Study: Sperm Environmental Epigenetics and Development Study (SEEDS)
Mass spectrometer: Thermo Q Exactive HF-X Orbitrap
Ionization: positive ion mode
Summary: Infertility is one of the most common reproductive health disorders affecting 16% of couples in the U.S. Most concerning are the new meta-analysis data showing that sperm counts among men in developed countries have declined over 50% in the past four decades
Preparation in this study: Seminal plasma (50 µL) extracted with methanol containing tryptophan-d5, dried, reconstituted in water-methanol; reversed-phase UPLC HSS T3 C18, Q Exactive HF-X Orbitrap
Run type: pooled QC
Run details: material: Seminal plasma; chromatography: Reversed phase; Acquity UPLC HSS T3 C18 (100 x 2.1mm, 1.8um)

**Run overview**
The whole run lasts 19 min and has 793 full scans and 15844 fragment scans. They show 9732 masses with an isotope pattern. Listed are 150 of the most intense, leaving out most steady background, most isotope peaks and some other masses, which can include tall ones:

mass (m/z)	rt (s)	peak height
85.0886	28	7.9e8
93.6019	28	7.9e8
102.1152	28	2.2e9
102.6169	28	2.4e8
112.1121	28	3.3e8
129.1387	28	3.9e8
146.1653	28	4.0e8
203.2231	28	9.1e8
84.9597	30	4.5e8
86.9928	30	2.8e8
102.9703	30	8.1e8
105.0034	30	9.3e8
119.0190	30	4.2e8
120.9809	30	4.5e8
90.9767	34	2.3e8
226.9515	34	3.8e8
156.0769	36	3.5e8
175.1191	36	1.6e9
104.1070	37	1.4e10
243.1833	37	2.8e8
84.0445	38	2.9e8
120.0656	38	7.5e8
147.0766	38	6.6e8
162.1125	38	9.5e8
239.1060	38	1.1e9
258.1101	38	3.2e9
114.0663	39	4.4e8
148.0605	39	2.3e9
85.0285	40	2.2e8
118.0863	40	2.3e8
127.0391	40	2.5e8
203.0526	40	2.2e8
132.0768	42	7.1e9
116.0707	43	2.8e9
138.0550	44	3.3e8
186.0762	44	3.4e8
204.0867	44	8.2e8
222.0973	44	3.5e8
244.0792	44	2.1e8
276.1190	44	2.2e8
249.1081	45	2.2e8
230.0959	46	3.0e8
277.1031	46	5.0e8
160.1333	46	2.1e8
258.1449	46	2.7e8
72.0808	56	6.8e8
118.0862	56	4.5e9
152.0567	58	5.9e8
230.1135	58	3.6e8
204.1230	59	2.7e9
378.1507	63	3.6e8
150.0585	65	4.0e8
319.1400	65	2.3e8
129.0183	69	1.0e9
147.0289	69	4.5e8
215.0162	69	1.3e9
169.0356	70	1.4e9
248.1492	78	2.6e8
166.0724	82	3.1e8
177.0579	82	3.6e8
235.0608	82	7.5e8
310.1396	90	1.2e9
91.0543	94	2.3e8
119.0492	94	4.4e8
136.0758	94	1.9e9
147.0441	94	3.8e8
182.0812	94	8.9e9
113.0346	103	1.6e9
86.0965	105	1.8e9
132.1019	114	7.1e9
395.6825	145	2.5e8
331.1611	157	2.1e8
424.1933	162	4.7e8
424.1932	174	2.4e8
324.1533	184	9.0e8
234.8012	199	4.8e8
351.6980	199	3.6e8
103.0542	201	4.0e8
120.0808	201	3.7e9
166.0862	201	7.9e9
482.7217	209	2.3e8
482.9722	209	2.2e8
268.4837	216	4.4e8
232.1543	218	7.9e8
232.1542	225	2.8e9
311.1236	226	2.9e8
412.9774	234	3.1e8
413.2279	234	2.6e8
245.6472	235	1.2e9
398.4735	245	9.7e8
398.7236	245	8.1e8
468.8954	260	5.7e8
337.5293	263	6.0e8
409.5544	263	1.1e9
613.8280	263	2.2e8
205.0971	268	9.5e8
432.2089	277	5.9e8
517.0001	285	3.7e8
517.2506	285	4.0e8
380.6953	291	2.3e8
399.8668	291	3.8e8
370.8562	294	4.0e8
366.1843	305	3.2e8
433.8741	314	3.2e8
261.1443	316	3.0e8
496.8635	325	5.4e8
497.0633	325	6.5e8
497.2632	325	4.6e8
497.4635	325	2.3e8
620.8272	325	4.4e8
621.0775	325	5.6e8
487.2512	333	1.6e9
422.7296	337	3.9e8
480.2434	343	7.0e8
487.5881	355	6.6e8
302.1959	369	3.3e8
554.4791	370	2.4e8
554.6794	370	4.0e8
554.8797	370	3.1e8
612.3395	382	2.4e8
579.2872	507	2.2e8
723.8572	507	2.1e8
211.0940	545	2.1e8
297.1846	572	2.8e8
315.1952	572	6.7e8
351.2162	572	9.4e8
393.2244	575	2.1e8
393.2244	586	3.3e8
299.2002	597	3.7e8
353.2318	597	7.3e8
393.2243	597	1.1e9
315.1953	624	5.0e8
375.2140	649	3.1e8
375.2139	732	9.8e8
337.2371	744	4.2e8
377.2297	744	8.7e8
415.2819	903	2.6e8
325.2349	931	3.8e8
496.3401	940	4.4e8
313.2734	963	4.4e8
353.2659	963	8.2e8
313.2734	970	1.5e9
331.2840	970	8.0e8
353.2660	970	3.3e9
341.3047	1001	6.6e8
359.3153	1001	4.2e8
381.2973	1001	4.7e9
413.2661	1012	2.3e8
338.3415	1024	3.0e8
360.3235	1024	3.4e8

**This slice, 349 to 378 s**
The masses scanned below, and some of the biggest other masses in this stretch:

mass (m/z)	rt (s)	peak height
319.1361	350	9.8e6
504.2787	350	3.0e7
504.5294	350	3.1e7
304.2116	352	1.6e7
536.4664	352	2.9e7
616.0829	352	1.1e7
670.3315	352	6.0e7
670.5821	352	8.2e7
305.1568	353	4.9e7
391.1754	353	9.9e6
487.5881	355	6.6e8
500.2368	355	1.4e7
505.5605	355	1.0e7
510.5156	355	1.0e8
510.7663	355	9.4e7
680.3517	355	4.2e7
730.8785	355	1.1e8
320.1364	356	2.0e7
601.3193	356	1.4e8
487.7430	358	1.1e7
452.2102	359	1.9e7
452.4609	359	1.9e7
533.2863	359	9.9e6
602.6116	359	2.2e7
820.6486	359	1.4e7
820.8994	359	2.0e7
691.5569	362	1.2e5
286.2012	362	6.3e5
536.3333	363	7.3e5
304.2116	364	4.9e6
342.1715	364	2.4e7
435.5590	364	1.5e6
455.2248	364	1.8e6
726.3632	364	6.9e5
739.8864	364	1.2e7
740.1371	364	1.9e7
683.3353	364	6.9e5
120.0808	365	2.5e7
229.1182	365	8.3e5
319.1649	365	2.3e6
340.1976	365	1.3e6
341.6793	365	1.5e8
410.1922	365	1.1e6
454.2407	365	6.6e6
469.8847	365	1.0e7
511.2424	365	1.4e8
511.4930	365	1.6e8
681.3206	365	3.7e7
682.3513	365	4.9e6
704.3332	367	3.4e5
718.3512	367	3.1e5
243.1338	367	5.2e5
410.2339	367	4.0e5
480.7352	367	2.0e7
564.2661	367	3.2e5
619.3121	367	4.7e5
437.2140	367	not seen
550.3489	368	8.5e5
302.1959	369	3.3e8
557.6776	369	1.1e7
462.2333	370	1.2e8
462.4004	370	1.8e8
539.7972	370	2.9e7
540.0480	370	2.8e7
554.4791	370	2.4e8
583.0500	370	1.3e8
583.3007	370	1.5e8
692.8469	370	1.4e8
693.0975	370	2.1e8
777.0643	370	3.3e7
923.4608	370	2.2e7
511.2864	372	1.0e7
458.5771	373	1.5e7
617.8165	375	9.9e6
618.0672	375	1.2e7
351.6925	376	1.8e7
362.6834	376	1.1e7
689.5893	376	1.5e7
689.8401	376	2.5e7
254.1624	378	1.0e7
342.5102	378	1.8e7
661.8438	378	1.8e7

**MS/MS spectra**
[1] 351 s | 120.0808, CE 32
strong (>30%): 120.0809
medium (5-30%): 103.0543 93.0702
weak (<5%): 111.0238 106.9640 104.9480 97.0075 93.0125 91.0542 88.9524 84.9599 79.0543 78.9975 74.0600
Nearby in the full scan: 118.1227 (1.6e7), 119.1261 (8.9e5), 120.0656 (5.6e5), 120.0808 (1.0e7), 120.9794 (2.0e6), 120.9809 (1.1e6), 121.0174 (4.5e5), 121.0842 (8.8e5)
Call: Ion formula C8H10N+; adduct and structure open. Likely class: Organonitrogen compounds.
Annotated peaks: 91.0542 = C7H7+ (loss of CH3N); 93.0702 = C7H9+ (loss of HCN); 103.0543 = C8H7+ (loss of NH3); 120.0809 = C8H10N+ precursor

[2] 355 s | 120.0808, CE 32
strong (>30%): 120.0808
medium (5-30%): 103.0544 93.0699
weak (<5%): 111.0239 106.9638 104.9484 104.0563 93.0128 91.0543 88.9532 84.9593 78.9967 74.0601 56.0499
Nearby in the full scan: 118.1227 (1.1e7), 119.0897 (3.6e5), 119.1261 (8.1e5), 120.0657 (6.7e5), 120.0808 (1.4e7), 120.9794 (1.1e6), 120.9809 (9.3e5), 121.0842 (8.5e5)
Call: Ion formula C8H10N+; adduct and structure open.
Annotated peaks: 91.0543 = C7H7+ (loss of CH3N); 93.0699 = C7H9+ (loss of HCN); 103.0544 = C8H7+ (loss of NH3); 120.0808 = C8H10N+ precursor

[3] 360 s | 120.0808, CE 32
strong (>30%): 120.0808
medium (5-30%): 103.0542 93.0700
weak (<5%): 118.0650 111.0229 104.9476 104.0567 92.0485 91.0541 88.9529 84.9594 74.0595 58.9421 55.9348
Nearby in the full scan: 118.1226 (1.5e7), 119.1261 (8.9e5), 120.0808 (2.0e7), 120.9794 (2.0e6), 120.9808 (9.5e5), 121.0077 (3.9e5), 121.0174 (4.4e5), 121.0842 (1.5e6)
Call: Ion formula C8H10N+; adduct and structure open.
Annotated peaks: 91.0541 = C7H7+ (loss of CH3N); 93.0700 = C7H9+ (loss of HCN); 103.0542 = C8H7+ (loss of NH3); 120.0808 = C8H10N+ precursor

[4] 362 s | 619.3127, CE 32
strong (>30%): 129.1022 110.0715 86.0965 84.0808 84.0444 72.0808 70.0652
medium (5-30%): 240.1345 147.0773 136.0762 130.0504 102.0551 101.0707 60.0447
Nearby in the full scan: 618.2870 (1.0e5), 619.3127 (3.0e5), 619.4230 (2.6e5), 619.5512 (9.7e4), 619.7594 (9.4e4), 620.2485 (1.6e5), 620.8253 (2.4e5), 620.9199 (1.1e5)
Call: Fragments with one fitting formula: 136.0762 C8H10NO+, 130.0504 C5H8NO3+, 129.1022 C6H13N2O+, 110.0715 C5H8N3+, 102.0551 C4H8NO2+, 101.0707 C4H9N2O+, 86.0965 C5H12N+, 84.0808 C5H10N+, 84.0444 C4H6NO+, 72.0808 C4H10N+, 70.0652 C4H8N+, 60.0447 C2H6NO+. Often a marker: 136.0762 (tyrosine immonium), 110.0715 (histidine immonium), 86.0965 (leucine or isoleucine immonium); isomers are possible. The spectrum may be mixed.

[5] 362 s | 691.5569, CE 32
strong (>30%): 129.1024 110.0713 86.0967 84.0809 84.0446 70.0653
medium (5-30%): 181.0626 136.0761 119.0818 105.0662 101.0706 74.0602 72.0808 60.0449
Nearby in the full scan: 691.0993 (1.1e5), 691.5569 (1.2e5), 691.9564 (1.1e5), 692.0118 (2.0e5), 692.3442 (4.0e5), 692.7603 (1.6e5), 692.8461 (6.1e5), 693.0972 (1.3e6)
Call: Fragments with one fitting formula: 136.0761 C8H10NO+, 129.1024 C6H13N2O+, 119.0818 C4H11N2O2+, 110.0713 C5H8N3+, 105.0662 C3H9N2O2+, 101.0706 C4H9N2O+, 86.0967 C5H12N+, 84.0809 C5H10N+, 84.0446 C4H6NO+, 74.0602 C3H8NO+, 72.0808 C4H10N+, 70.0653 C4H8N+, 60.0449 C2H6NO+. Often a marker: 136.0761 (tyrosine immonium), 110.0713 (histidine immonium), 86.0967 (leucine or isoleucine immonium); isomers are possible. The spectrum may be mixed.

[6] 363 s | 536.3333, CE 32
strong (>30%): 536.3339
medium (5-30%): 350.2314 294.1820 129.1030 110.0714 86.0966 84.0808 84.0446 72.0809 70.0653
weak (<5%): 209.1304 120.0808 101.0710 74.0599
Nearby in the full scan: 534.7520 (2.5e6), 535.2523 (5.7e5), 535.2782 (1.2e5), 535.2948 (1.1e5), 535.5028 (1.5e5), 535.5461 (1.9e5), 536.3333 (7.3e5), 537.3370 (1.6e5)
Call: Fragments with one fitting formula: 129.1030 C6H13N2O+, 120.0808 C8H10N+, 110.0714 C5H8N3+, 101.0710 C4H9N2O+, 86.0966 C5H12N+, 84.0808 C5H10N+, 84.0446 C4H6NO+, 74.0599 C3H8NO+, 72.0809 C4H10N+, 70.0653 C4H8N+. Often a marker: 120.0808 (phenylalanine immonium), 110.0714 (histidine immonium), 86.0966 (leucine or isoleucine immonium); isomers are possible. Ranked ion formulas (unconfirmed): C28H46N3O7+ 0.41.

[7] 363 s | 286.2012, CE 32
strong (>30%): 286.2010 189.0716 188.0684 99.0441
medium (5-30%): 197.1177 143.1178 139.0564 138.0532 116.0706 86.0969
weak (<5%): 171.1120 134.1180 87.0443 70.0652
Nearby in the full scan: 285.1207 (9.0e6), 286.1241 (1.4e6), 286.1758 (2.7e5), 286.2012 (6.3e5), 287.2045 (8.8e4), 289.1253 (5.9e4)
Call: Tentative composition C15H28NO4+. A better scan would help confirm this. The spectrum may be mixed.
Annotated peaks: 86.0969 = C5H12N+; 99.0441 = C5H7O2+; 116.0706 = C5H10NO2+; 197.1177 = C11H17O3+ (loss of C4H11NO); 286.2010 = C15H28NO4+ precursor

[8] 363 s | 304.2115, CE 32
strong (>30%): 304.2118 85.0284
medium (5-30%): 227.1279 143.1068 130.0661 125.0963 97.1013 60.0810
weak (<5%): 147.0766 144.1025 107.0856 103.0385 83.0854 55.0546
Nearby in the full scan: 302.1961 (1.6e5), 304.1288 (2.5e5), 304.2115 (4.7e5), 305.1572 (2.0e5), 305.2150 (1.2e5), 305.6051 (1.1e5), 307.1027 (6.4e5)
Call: Fragments are those of a acylcarnitine. Mass fits CAR 8:0;O, C15H29NO5, as [M+H]+.
Annotated peaks: 60.0810 = C3H10N+; 85.0284 = C4H5O2+; 97.1013 = C7H13+; 125.0963 = C8H13O+; 130.0661 = C9H8N+; 143.1068 = C8H15O2+; 144.1025 = C7H14NO2+; 227.1279 = C12H19O4+; 304.2118 = C15H30NO5+ precursor

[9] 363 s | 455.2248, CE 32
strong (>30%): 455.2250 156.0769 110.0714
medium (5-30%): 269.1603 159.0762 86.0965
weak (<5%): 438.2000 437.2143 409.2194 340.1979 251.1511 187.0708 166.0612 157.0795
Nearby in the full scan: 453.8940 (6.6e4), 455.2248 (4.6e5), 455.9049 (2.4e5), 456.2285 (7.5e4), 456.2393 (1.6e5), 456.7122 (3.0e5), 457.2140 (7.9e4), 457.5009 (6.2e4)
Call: Ion C19H31N6O7+, likely [M+H]+ of C19H30N6O7; structure open.
Annotated peaks: 86.0965 = C5H12N+; 110.0714 = C5H8N3+; 156.0769 = C6H10N3O2+; 159.0762 = C6H11N2O3+; 187.0708 = C7H11N2O4+; 455.2250 = C19H31N6O7+ precursor
Ranked candidates for C19H30N6O7 [M+H]+: CCC(C)C(NC(=O)CNC(=O)C(N)CCC(=O)O)C(=O)NC(Cc1cnc[nH]1)C(=O)O (in silico) (12%); CC(C)CC(NC(=O)CNC(=O)C(N)CCC(=O)O)C(=O)NC(Cc1cnc[nH]1)C(=O)O (in silico) (4%); other (84%)

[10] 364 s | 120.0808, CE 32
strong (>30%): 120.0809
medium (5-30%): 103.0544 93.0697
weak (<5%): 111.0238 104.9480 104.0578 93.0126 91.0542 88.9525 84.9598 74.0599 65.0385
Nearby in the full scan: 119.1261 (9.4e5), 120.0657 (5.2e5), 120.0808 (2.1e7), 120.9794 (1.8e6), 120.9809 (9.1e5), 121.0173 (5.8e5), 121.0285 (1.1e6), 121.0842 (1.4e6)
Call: Ion formula C8H10N+; adduct and structure open.
Annotated peaks: 65.0385 = C5H5+ (loss of C3H5N); 91.0542 = C7H7+ (loss of CH3N); 93.0697 = C7H9+ (loss of HCN); 103.0544 = C8H7+ (loss of NH3); 120.0809 = C8H10N+ precursor

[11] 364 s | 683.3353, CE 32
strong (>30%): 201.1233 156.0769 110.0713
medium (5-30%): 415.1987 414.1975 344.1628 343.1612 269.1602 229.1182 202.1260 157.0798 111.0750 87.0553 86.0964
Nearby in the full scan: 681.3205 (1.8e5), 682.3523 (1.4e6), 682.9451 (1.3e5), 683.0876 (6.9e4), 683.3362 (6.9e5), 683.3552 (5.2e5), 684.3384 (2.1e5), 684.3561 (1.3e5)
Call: Ion C29H47N8O11+, likely [M+H]+ of C29H46N8O11; structure open.
Annotated peaks: 86.0964 = C5H12N+; 87.0553 = C3H7N2O+; 110.0713 = C5H8N3+; 156.0769 = C6H10N3O2+; 201.1233 = C9H17N2O3+; 229.1182 = C10H17N2O4+; 344.1628 = C19H18N7+; 415.1987 = C21H27N4O5+

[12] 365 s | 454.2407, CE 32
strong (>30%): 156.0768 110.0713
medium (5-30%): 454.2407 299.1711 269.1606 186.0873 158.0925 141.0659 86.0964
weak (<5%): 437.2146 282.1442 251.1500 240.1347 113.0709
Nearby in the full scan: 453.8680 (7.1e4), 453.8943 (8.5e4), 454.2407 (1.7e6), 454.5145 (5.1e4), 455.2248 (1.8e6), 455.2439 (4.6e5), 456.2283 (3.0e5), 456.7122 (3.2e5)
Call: Ion C19H32N7O6+, likely [M+H]+ of C19H31N7O6; structure open. Likely class: Polypeptides.
Annotated peaks: 86.0964 = C5H12N+; 110.0713 = C5H8N3+; 141.0659 = C6H9N2O2+; 156.0768 = C6H10N3O2+; 158.0925 = C6H12N3O2+; 186.0873 = C7H12N3O3+; 269.1606 = C12H21N4O3+; 299.1711 = C13H23N4O4+; 454.2407 = C19H32N7O6+ precursor
Ranked candidates for C19H31N7O6 [M+H]+: CC(C)CC(NC(=O)C(C)NC(=O)C(N)CC(N)=O)C(=O)NC(Cc1cnc[nH]1)C(=O)O (in silico) (13%); other (87%)

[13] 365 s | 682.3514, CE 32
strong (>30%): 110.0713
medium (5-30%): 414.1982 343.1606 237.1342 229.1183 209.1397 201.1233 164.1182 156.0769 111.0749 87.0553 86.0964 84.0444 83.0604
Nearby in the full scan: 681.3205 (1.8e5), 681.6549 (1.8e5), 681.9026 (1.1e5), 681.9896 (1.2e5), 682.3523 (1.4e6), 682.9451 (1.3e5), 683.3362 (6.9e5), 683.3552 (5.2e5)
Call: Ion C29H48N9O10+, likely [M+H]+ of C29H47N9O10; structure open.
Annotated peaks: 83.0604 = C4H7N2+; 84.0444 = C4H6NO+; 86.0964 = C5H12N+; 87.0553 = C3H7N2O+; 110.0713 = C5H8N3+; 156.0769 = C6H10N3O2+; 164.1182 = C9H14N3+; 201.1233 = C9H17N2O3+; 209.1397 = C10H17N4O+; 229.1183 = C10H17N2O4+; 414.1982 = C17H28N5O7+

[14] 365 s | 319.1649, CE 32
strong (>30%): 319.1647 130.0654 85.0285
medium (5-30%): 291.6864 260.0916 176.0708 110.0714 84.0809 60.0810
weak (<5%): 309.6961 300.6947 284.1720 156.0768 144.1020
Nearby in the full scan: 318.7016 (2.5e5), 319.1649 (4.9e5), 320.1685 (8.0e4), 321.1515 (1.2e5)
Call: Tentatively C[N+](C)(C)CC(CC(=O)[O-])OC(=O)Cc1c[nH]c2ccccc12 (C17H22N2O4, [M+H]+).
Annotated peaks: 60.0810 = C3H10N+; 84.0809 = C5H10N+; 85.0285 = C4H5O2+; 130.0654 = C9H8N+; 144.1020 = C7H14NO2+; 176.0708 = C10H10NO2+; 260.0916 = C14H14NO4+ (loss of C3H9N); 319.1647 = C17H23N2O4+ precursor
Ranked candidates for C17H22N2O4 [M+H]+: C[N+](C)(C)CC(CC(=O)[O-])OC(=O)Cc1c[nH]c2ccccc12 (64%); other (36%)

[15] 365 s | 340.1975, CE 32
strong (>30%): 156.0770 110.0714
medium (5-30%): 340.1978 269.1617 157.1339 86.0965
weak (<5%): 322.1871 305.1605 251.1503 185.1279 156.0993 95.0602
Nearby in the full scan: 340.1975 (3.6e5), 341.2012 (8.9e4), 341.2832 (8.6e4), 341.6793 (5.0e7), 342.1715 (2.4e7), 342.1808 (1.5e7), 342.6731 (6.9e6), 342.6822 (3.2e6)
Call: Ion C15H26N5O4+, likely [M+H]+ of C15H25N5O4; structure open. Likely class: Polypeptides.
Annotated peaks: 86.0965 = C5H12N+; 110.0714 = C5H8N3+; 156.0770 = C6H10N3O2+; 157.1339 = C8H17N2O+; 269.1617 = C12H21N4O3+ (loss of C3H5NO); 340.1978 = C15H26N5O4+ precursor
Ranked candidates for C15H25N5O4 [M+H]+: CCC(C)C(NC(=O)C(C)N)C(=O)NC(Cc1cnc[nH]1)C(=O)O (46%); CC(C)CC(NC(=O)C(C)N)C(=O)NC(Cc1cnc[nH]1)C(=O)O (5%); other (49%)

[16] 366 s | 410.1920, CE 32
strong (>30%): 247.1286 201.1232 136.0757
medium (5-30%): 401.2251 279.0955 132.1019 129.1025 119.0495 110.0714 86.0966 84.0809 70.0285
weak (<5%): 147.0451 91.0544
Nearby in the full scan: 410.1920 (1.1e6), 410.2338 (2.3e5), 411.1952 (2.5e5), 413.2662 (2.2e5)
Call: Tentatively Tyr-Ile-Asp, CCC(C)C(NC(=O)C(N)Cc1ccc(O)cc1)C(=O)NC(CC(=O)O)C(=O)O or a related isomer (C19H27N3O7, [M+H]+).
Annotated peaks: 70.0285 = C3H4NO+; 84.0809 = C5H10N+; 86.0966 = C5H12N+; 91.0544 = C7H7+; 110.0714 = C5H8N3+; 119.0495 = C8H7O+; 129.1025 = C6H13N2O+; 132.1019 = C6H14NO2+; 136.0757 = C8H10NO+; 147.0451 = C9H7O2+; 201.1232 = C9H17N2O3+; 247.1286 = C10H19N2O5+

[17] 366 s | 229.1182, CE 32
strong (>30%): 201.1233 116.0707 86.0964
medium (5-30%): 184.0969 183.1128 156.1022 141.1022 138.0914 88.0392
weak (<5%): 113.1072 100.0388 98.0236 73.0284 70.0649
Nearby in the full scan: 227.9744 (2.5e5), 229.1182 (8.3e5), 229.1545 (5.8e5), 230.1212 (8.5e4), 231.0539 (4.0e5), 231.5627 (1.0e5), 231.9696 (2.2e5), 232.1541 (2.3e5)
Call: Ion formula C10H17N2O4+; adduct and structure open. Likely class: Carboxylic acids and derivatives.
Annotated peaks: 70.0649 = C4H8N+; 86.0964 = C5H12N+; 88.0392 = C3H6NO2+; 116.0707 = C5H10NO2+; 138.0914 = C8H12NO+ (loss of C2H5NO3); 141.1022 = C7H13N2O+ (loss of C3H4O3); 156.1022 = C8H14NO2+ (loss of C2H3NO2); 183.1128 = C9H15N2O2+ (loss of CH2O2); 184.0969 = C9H14NO3+ (loss of CH3NO); 201.1233 = C9H17N2O3+ (loss of CO)
Ranked candidates: CC(C)CC1NC(=O)C(CC(=O)O)NC1=O as [M+H]+ (12%); Asp-Ile, CCC(C)C(NC(=O)C(N)CC(=O)O)C(=O)O as [M+H-H2O]+ (5%); aspartylleucine, CC(C)CC(NC(=O)C(N)CC(=O)O)C(=O)O as [M+H-H2O]+ (4%); other (79%)

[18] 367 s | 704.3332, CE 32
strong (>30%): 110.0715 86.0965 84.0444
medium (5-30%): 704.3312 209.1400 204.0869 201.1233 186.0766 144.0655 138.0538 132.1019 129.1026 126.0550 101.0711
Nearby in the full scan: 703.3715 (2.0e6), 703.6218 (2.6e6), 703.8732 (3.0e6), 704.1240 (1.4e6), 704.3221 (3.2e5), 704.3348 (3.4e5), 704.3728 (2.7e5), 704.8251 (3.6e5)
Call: Ion C29H47N9NaO10+, likely [M+Na]+ of C29H47N9O10; structure open. Another ion of the same compound would help confirm this. The spectrum may be mixed.
Annotated peaks: 84.0444 = C4H6NO+; 86.0965 = C5H12N+; 101.0711 = C4H9N2O+; 110.0715 = C5H8N3+; 126.0550 = C6H8NO2+; 129.1026 = C6H13N2O+; 132.1019 = C6H14NO2+; 138.0538 = C5H6N4O+•; 144.0655 = C6H10NO3+; 201.1233 = C9H17N2O3+; 204.0869 = C8H14NO5+; 209.1400 = C10H17N4O+; 704.3312 = C29H47N9NaO10+ precursor

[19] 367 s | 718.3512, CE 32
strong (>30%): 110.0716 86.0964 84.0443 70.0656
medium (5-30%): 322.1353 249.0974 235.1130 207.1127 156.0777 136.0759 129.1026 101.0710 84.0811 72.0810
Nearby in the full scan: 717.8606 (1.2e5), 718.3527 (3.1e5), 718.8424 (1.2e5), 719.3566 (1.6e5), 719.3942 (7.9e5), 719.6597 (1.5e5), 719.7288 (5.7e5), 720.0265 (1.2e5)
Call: Ion C32H48N9O10+, likely [M+H]+ of C32H47N9O10; structure open. The spectrum may be mixed.
Annotated peaks: 70.0656 = C4H8N+; 72.0810 = C4H10N+; 84.0443 = C4H6NO+; 84.0811 = C5H10N+; 86.0964 = C5H12N+; 101.0710 = C4H9N2O+; 110.0716 = C5H8N3+; 129.1026 = C6H13N2O+; 136.0759 = C8H10NO+; 156.0777 = C6H10N3O2+; 207.1127 = C11H15N2O2+

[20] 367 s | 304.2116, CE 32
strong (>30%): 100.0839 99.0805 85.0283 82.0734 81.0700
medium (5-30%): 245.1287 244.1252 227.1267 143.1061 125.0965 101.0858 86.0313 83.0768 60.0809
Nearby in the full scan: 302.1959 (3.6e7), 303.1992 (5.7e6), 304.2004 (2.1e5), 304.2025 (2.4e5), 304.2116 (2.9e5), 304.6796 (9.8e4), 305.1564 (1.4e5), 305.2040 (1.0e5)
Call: Fragments with one fitting formula: 125.0965 C8H13O+, 99.0805 C6H11O+, 85.0283 C4H5O2+, 81.0700 C6H9+, 60.0809 C3H10N+. Often a marker: 85.0283 (the acylcarnitine marker); isomers are possible. The spectrum may be mixed.

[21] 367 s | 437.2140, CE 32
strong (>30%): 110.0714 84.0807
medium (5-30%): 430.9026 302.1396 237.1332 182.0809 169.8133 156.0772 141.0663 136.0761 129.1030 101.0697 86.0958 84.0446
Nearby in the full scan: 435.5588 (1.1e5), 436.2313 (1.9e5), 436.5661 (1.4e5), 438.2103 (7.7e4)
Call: Ion formula C19H29N6O6+; adduct and structure open. Another ion of the same compound would help confirm this.
Annotated peaks: 84.0446 = C4H6NO+; 84.0807 = C5H10N+; 86.0958 = C5H12N+; 110.0714 = C5H8N3+; 129.1030 = C6H13N2O+; 136.0761 = C8H10NO+; 141.0663 = C6H9N2O2+; 156.0772 = C6H10N3O2+; 182.0809 = C9H12NO3+; 237.1332 = C10H21O6+

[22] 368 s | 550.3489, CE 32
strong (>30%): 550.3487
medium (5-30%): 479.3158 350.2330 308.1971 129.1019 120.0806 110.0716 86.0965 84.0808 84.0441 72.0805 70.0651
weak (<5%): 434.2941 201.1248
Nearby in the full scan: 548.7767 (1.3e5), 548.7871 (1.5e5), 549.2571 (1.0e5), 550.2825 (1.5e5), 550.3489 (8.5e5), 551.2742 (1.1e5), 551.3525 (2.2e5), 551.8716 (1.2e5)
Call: Ranked ion formulas (unconfirmed): C29H48N3O7+ 0.69. Top candidate: [M+H]+ of C29H47N3O7. Under C29H48N3O7+: fragments: 350.2330 C20H32NO4+, 308.1971 C16H26N3O3+, 129.1019 C6H13N2O+, 120.0806 C8H10N+, 110.0716 C5H8N3+, 86.0965 C5H12N+, 84.0808 C5H10N+, 84.0441 C4H6NO+, 72.0805 C4H10N+, 70.0651 C4H8N+.

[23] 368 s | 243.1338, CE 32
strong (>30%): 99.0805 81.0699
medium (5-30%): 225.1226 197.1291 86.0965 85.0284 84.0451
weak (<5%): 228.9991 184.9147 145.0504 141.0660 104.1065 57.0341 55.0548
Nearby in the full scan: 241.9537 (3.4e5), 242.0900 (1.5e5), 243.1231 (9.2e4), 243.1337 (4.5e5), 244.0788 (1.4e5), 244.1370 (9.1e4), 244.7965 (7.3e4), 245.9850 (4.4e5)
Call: Ion C11H19N2O4+, likely [M+H]+ of C11H18N2O4; structure open.
Annotated peaks: 81.0699 = C6H9+; 84.0451 = C4H6NO+; 85.0284 = C4H5O2+; 86.0965 = C5H12N+; 99.0805 = C6H11O+; 104.1065 = C5H14NO+; 197.1291 = C10H17N2O2+ (loss of CH2O2); 225.1226 = C11H17N2O3+ (loss of H2O)

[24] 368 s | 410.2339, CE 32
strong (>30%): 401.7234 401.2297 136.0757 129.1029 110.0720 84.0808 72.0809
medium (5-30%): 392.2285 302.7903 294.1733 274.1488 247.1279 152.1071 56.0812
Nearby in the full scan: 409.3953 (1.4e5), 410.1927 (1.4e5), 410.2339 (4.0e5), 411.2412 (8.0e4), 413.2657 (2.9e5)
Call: Fragments with one fitting formula: 152.1071 C9H14NO+, 136.0757 C8H10NO+, 129.1029 C6H13N2O+, 84.0808 C5H10N+, 72.0809 C4H10N+. Often a marker: 136.0757 (tyrosine immonium), 84.0808 (lysine or pipecolate immonium); isomers are possible.

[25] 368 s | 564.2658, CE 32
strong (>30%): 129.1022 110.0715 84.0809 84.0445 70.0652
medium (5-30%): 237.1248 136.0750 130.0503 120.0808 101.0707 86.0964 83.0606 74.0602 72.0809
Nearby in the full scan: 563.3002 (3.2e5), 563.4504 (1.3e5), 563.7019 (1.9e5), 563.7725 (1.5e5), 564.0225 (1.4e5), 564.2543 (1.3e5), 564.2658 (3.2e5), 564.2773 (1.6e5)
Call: Fragments with one fitting formula: 130.0503 C5H8NO3+, 129.1022 C6H13N2O+, 120.0808 C8H10N+, 110.0715 C5H8N3+, 101.0707 C4H9N2O+, 86.0964 C5H12N+, 84.0809 C5H10N+, 84.0445 C4H6NO+, 83.0606 C4H7N2+, 74.0602 C3H8NO+, 72.0809 C4H10N+, 70.0652 C4H8N+. Often a marker: 120.0808 (phenylalanine immonium), 110.0715 (histidine immonium), 86.0964 (leucine or isoleucine immonium); isomers are possible. The spectrum may be mixed.

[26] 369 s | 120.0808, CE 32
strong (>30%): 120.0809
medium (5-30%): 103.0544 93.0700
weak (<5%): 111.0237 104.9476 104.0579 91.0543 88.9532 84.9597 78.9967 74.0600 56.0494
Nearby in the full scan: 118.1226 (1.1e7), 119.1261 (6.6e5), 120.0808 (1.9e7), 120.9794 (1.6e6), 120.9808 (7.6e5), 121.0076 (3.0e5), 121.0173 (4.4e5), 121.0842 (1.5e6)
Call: Ion formula C8H10N+; adduct and structure open.
Annotated peaks: 91.0543 = C7H7+ (loss of CH3N); 93.0700 = C7H9+ (loss of HCN); 103.0544 = C8H7+ (loss of NH3); 120.0809 = C8H10N+ precursor

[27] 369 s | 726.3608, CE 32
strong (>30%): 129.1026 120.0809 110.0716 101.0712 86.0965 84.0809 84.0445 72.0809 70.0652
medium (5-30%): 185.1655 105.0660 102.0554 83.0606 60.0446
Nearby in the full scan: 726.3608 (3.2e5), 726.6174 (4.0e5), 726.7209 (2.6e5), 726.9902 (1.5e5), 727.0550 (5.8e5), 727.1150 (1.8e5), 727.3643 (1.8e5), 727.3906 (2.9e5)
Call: Fragments with one fitting formula: 129.1026 C6H13N2O+, 120.0809 C8H10N+, 110.0716 C5H8N3+, 105.0660 C3H9N2O2+, 102.0554 C4H8NO2+, 101.0712 C4H9N2O+, 86.0965 C5H12N+, 84.0809 C5H10N+, 84.0445 C4H6NO+, 83.0606 C4H7N2+, 72.0809 C4H10N+, 70.0652 C4H8N+, 60.0446 C2H6NO+. Often a marker: 120.0809 (phenylalanine immonium), 110.0716 (histidine immonium), 86.0965 (leucine or isoleucine immonium); isomers are possible. The spectrum may be mixed.

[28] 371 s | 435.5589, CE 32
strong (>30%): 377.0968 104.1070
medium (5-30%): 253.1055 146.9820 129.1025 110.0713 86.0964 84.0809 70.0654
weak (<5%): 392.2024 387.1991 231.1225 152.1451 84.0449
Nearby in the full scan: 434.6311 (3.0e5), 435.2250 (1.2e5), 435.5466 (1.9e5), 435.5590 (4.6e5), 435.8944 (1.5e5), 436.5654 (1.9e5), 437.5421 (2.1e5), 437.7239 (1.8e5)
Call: Fragments with one fitting formula: 129.1025 C6H13N2O+, 110.0713 C5H8N3+, 104.1070 C5H14NO+, 86.0964 C5H12N+, 84.0809 C5H10N+, 70.0654 C4H8N+. Often a marker: 110.0713 (histidine immonium), 104.1070 (choline), 86.0964 (leucine or isoleucine immonium); isomers are possible. The spectrum may be mixed.

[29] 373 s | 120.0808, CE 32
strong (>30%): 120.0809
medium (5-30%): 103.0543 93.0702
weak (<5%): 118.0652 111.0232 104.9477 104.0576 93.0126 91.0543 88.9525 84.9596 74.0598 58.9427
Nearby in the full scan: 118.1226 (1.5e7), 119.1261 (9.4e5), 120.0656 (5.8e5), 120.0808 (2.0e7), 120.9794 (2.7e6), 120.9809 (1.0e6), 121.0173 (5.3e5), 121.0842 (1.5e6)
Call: Ion formula C8H10N+; adduct and structure open.
Annotated peaks: 91.0543 = C7H7+ (loss of CH3N); 93.0702 = C7H9+ (loss of HCN); 103.0543 = C8H7+ (loss of NH3); 120.0809 = C8H10N+ precursor

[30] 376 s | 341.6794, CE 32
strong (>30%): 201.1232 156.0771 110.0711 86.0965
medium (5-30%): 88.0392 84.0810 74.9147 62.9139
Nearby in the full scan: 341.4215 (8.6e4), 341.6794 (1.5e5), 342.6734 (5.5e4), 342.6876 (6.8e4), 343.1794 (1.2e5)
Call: Fragments with one fitting formula: 110.0711 C5H8N3+, 88.0392 C3H6NO2+, 86.0965 C5H12N+, 84.0810 C5H10N+. Often a marker: 110.0711 (histidine immonium), 86.0965 (leucine or isoleucine immonium), 84.0810 (lysine or pipecolate immonium); isomers are possible.

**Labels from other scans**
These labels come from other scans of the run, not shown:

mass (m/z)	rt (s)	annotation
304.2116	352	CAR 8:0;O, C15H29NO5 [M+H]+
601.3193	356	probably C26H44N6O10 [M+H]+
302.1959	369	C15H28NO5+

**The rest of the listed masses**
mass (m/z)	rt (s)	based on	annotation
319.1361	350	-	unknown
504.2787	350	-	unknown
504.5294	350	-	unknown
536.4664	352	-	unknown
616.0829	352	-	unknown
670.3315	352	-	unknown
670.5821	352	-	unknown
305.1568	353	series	probably a PEG-type polymer or detergent, in a series 44.026 Da apart in neutral mass
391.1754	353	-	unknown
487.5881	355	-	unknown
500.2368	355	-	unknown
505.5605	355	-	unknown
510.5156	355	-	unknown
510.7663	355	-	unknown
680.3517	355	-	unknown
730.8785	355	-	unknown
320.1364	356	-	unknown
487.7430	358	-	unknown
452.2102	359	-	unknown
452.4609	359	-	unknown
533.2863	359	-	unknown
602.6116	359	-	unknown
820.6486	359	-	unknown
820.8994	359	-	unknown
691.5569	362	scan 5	unknown
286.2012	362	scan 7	tentatively C15H28NO4+ (the spectrum may be mixed)
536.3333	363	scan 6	unknown
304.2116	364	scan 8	CAR 8:0;O, C15H29NO5 [M+H]+
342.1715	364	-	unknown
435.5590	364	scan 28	unknown
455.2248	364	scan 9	probably C19H30N6O7 [M+H]+
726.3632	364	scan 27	unknown
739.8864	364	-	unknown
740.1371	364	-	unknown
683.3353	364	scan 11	probably C29H46N8O11 [M+H]+
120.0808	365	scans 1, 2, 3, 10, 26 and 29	C8H10N+
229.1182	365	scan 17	C10H17N2O4+
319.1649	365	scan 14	tentatively C[N+](C)(C)CC(CC(=O)[O-])OC(=O)Cc1c[nH]c2ccccc12, C17H22N2O4 [M+H]+
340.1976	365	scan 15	probably C15H25N5O4 [M+H]+
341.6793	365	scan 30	unknown
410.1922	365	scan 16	tentatively Tyr-Ile-Asp or an isomer, C19H27N3O7 [M+H]+
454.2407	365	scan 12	probably C19H31N7O6 [M+H]+
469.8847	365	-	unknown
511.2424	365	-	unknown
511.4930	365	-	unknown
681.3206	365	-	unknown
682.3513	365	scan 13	probably C29H47N9O10 [M+H]+
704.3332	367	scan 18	probably C29H47N9O10 [M+Na]+ (the spectrum may be mixed)
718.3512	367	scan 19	probably C32H47N9O10 [M+H]+ (the spectrum may be mixed)
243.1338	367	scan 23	probably C11H18N2O4 [M+H]+
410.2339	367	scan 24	unknown
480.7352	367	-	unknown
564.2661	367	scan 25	unknown
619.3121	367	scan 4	unknown
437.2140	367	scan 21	probably C19H29N6O6+ (not in the survey scan, so doubtful)
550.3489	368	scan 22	unknown
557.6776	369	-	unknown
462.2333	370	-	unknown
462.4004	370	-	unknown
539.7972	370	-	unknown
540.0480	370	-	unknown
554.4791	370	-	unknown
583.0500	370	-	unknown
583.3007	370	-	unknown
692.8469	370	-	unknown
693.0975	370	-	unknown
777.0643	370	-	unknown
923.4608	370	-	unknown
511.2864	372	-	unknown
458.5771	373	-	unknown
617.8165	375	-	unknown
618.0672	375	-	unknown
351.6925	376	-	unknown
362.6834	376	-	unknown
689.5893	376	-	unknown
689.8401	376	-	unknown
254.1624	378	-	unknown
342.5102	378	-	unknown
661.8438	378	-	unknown